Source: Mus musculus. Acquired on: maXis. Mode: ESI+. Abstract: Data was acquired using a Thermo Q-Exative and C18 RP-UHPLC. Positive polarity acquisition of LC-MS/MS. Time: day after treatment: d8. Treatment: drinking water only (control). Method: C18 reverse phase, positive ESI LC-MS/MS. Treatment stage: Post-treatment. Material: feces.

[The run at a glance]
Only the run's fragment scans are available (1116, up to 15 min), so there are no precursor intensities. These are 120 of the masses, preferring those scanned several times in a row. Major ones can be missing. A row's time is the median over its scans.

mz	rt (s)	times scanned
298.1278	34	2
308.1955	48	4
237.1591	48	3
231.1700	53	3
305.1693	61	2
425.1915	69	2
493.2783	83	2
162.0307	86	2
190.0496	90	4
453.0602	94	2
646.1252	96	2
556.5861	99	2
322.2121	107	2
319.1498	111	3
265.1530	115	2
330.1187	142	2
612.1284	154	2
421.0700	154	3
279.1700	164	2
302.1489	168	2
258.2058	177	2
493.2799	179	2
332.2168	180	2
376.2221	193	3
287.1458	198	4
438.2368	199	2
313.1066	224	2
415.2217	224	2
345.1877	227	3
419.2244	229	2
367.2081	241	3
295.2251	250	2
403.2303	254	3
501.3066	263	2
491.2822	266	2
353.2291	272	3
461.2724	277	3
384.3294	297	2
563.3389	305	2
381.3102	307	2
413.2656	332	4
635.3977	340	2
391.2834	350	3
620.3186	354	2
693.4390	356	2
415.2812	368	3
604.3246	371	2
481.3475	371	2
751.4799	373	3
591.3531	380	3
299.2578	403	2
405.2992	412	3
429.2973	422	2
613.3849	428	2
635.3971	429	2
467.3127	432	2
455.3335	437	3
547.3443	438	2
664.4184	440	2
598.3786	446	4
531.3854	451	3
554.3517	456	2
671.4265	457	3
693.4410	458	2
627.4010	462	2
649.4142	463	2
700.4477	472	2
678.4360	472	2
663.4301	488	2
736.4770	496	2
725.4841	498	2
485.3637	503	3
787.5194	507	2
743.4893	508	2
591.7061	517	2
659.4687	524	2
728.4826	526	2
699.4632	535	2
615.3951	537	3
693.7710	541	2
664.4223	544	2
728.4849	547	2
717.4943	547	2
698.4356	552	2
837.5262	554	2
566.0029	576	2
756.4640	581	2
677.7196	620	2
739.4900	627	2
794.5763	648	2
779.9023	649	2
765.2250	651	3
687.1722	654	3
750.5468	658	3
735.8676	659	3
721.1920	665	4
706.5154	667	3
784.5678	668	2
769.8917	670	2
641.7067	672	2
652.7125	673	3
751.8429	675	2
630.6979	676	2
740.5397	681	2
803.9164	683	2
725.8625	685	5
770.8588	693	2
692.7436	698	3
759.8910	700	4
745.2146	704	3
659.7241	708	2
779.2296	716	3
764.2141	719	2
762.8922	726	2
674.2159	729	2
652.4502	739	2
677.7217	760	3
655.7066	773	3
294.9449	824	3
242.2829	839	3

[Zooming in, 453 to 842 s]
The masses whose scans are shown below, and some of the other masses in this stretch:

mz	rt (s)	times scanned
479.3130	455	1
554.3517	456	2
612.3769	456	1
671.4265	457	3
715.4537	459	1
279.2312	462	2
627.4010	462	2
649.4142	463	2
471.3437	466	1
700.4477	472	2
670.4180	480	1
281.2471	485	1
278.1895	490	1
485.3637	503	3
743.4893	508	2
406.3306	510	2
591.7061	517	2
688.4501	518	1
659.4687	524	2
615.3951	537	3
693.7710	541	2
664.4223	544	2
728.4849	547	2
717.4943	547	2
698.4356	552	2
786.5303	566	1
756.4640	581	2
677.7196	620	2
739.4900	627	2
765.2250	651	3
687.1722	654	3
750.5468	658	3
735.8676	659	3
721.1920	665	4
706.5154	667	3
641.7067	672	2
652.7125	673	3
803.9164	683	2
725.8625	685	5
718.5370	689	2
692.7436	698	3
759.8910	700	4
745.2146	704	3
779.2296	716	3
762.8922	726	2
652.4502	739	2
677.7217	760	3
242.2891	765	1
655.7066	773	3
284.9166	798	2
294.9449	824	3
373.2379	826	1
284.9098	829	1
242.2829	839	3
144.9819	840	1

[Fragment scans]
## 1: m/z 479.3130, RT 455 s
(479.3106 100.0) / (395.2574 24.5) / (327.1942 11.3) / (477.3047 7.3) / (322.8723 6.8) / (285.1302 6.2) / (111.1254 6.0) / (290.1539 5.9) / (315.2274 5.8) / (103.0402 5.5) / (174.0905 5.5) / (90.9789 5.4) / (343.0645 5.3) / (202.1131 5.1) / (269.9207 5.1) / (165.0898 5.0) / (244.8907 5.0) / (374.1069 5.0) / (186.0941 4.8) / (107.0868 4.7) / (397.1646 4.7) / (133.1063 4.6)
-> Ion formula probably C29H44NaO4+. A better scan would help confirm this.

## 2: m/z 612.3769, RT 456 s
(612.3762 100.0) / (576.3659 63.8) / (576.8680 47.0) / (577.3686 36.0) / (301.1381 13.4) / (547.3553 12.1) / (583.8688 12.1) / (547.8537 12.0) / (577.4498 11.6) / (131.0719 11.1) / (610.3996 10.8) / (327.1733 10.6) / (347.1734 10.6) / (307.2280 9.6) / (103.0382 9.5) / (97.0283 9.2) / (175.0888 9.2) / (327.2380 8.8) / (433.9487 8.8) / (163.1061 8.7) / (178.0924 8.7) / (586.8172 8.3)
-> Low-mass fragments fit 103.0382 C4H7O3+. No confident formula. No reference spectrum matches.

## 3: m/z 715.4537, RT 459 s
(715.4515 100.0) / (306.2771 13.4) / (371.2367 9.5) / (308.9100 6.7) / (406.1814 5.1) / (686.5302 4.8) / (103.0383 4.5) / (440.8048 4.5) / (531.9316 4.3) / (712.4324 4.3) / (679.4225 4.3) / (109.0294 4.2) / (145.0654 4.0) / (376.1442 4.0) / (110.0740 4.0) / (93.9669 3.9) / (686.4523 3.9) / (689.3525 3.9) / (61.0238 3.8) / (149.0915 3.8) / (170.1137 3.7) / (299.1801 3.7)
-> Low-mass fragments fit 149.0915 C5H13N2O3+, 109.0294 C6H5O2+, 103.0383 C4H7O3+. No confident formula. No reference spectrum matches.

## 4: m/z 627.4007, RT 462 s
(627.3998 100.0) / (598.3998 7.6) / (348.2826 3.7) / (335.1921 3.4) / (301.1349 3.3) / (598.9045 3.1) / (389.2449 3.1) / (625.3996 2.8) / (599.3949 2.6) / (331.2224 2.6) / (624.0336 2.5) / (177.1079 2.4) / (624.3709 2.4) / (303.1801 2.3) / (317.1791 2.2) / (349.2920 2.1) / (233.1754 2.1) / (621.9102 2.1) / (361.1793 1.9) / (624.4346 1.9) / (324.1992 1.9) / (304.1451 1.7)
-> No confident formula. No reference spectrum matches.

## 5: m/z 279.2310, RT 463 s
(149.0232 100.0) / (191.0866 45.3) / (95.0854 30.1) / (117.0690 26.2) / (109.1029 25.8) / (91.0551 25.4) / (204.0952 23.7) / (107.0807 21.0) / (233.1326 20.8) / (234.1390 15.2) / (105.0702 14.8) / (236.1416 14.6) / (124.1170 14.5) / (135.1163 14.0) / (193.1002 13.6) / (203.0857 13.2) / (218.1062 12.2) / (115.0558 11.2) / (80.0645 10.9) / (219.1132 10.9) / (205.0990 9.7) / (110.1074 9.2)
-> Ion formula C18H31O2+; adduct and structure open. A better scan would help confirm this. Much of the strong signal is not assigned to this ion.

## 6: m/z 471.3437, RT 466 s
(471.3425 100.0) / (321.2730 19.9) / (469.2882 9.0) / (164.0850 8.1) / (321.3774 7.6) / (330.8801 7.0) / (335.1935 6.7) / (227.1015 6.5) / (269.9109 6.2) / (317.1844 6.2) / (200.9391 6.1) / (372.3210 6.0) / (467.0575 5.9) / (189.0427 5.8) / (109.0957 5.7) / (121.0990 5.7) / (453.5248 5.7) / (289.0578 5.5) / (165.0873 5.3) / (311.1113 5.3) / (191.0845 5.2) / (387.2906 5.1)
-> Ion formula probably C30H47O4+. A better scan would help confirm this.

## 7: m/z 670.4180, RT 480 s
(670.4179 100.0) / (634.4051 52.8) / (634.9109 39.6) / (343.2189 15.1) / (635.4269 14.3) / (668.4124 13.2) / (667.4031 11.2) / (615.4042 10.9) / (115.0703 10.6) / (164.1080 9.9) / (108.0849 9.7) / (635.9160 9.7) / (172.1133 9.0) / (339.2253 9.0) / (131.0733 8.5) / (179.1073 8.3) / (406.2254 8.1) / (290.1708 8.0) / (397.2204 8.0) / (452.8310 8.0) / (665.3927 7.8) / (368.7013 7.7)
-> Low-mass fragments fit 164.1080 C10H14NO+. No confident formula. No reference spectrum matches.

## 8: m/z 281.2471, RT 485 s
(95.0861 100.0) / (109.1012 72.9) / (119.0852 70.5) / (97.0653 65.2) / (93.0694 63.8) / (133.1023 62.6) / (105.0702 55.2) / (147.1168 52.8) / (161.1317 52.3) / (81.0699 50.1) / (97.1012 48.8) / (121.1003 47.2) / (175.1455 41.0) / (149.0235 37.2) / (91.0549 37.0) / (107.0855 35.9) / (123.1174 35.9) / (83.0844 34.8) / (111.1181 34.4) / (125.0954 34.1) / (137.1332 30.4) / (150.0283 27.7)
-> Ion formula C18H33O2+; adduct and structure open. A better scan would help confirm this.

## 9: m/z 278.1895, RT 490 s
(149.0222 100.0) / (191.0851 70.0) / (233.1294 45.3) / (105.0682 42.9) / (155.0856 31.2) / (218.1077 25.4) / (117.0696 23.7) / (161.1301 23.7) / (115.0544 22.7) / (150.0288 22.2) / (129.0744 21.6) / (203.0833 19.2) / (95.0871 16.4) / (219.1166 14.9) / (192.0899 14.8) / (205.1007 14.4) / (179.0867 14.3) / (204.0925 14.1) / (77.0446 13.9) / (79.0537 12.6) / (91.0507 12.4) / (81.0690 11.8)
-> Losses from the precursor: C3H9N to 219.1166. Assigned ions: 191.0851 C15H11+, 155.0856 C12H11+, 117.0696 C9H9+, 115.0544 C9H7+. Ion formula C20H24N+; adduct and structure open. Much of the strong signal is not assigned to this ion.

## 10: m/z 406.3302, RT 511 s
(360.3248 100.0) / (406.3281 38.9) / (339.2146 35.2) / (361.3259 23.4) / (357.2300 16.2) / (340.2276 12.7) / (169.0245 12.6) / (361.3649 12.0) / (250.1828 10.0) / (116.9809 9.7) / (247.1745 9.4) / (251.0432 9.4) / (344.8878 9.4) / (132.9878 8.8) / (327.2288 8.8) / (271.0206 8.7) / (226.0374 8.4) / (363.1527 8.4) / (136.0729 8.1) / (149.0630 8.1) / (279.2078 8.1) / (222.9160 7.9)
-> Losses from the precursor: CH2O2 to 360.3248. Ion formula C25H44NO3+; adduct and structure open. A better scan would help confirm this.

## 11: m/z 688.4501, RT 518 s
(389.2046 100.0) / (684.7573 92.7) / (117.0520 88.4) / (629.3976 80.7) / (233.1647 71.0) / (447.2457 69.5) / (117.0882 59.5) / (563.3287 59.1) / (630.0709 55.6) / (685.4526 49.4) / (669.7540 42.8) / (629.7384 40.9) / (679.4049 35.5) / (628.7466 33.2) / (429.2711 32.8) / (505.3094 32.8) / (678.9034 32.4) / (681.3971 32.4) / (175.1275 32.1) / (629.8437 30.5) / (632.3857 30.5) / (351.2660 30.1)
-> Losses from the precursor: C4H8 to 632.3857. No confident formula. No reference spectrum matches.

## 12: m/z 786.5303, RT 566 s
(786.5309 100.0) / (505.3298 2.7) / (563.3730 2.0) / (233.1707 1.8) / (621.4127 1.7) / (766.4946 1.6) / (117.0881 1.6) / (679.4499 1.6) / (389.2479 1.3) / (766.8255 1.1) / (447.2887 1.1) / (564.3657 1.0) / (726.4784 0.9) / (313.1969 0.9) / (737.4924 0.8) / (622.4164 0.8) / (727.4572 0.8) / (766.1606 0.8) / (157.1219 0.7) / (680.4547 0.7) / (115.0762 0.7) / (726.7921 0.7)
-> Losses from the precursor: C3H9N to 727.4572. Low-mass fragments fit 115.0762 C6H11O2+. No confident formula. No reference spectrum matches.

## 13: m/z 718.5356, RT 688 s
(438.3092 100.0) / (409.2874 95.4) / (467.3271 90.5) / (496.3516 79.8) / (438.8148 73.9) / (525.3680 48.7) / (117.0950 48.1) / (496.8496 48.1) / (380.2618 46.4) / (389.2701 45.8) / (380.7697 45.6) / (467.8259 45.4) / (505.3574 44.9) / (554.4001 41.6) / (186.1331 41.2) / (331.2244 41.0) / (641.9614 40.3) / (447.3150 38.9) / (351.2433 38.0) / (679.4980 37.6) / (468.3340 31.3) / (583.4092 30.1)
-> Ion formula probably C39H77NO8P+. A better scan would help confirm this.

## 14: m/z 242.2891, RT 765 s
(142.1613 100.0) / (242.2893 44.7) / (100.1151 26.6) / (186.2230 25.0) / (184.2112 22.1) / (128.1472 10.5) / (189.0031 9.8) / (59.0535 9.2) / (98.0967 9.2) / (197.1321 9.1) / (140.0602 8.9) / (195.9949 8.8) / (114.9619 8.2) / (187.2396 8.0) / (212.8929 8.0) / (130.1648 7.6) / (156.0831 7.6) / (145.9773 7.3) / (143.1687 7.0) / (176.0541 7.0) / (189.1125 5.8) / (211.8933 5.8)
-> No confident formula. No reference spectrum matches.

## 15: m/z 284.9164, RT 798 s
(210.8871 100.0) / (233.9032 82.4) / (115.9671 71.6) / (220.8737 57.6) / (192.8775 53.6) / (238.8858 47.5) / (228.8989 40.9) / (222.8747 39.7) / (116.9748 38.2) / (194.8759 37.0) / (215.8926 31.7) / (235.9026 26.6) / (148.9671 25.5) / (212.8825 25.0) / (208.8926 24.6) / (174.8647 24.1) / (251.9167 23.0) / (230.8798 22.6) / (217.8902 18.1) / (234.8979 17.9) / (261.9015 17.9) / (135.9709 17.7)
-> Reads as inorganic or metal-containing ion. A better scan would help confirm this.

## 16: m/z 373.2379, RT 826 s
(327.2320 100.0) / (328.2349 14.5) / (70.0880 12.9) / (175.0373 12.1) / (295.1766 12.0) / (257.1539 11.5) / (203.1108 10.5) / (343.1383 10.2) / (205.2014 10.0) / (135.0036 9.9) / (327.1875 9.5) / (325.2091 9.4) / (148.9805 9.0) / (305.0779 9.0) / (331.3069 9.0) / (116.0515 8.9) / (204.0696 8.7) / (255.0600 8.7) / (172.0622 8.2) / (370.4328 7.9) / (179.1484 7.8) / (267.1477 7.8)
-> Losses from the precursor: CH2O2 to 327.2320. Assigned product ions: 327.2320 C22H31O2+, 257.1539 C17H21O2+. Ion formula probably C23H33O4+.

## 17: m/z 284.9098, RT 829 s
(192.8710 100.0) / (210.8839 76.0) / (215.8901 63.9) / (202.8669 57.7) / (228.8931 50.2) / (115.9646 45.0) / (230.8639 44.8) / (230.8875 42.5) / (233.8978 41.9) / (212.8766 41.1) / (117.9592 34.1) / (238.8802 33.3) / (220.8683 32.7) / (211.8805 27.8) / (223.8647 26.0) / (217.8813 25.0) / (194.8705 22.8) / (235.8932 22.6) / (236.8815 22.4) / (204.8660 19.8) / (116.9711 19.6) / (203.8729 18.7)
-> Reads as inorganic or metal-containing ion.

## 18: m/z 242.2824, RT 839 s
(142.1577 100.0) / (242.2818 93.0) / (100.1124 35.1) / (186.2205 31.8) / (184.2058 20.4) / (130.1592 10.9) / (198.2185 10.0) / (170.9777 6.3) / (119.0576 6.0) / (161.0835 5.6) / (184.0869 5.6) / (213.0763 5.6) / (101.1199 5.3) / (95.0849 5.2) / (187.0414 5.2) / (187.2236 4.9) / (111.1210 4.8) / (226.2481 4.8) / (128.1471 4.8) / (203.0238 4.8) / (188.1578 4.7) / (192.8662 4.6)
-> Losses from the precursor: C4H8 to 186.2205. Low-mass fragments fit 142.1577 C9H20N+, 130.1592 C8H20N+. Tentative formulas, best first: C16H36N+, score 0.37. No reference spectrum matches.

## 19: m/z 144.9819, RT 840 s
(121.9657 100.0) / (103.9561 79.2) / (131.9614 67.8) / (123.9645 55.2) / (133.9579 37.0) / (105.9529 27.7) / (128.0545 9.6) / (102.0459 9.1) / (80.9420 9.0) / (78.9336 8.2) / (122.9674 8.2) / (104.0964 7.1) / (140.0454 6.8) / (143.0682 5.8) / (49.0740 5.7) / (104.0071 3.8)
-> Reads as inorganic or metal-containing ion.

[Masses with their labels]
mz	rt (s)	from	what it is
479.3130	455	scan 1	tentatively C29H44NaO4+
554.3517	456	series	likely an ethoxylated polymer, in a series 44.026 Da apart in neutral mass
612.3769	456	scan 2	unlabelled
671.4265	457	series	likely an ethoxylated polymer, in a series 44.026 Da apart in neutral mass
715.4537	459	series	likely an ethoxylated polymer, in a series 44.026 Da apart in neutral mass
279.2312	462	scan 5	probably C18H31O2+ (the spectrum may be mixed)
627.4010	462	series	likely an ethoxylated polymer, in a series 44.026 Da apart in neutral mass
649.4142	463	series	likely an ethoxylated polymer, in a series 44.026 Da apart in neutral mass
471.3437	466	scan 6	tentatively C30H47O4+
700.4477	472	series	likely an ethoxylated polymer, in a series 44.026 Da apart in neutral mass
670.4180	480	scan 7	unlabelled
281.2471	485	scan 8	probably C18H33O2+
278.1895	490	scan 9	probably C20H24N+ (the spectrum may be mixed)
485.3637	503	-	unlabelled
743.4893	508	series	likely an ethoxylated polymer, in a series 44.026 Da apart in neutral mass
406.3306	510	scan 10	probably C25H44NO3+
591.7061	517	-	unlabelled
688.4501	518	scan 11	unlabelled
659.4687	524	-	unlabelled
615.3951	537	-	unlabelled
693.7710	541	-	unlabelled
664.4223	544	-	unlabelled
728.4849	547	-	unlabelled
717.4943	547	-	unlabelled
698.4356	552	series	likely an ethoxylated polymer, in a series 44.026 Da apart in neutral mass
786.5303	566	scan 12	unlabelled
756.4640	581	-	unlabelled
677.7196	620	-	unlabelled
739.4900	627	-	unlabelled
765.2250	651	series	likely an ethoxylated polymer, in a series 44.026 Da apart in neutral mass
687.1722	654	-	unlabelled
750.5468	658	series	likely an ethoxylated polymer, in a series 44.026 Da apart in neutral mass
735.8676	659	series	likely an ethoxylated polymer, in a series 44.026 Da apart in neutral mass
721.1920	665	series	likely an ethoxylated polymer, in a series 44.026 Da apart in neutral mass
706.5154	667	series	likely an ethoxylated polymer, in a series 44.026 Da apart in neutral mass
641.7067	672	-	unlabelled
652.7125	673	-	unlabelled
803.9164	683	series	likely an ethoxylated polymer, in a series 44.026 Da apart in neutral mass
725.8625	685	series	likely an ethoxylated polymer, in a series 44.026 Da apart in neutral mass
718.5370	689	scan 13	tentatively C39H77NO8P+
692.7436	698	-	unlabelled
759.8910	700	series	likely an ethoxylated polymer, in a series 44.026 Da apart in neutral mass
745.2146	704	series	likely an ethoxylated polymer, in a series 44.026 Da apart in neutral mass
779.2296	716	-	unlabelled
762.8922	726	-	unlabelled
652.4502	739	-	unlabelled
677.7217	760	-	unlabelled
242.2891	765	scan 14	unlabelled
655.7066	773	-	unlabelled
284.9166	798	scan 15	probably an inorganic or metal-containing ion
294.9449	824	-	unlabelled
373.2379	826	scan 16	tentatively C23H33O4+
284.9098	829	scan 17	probably an inorganic or metal-containing ion
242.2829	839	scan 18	unlabelled
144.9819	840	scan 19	probably an inorganic or metal-containing ion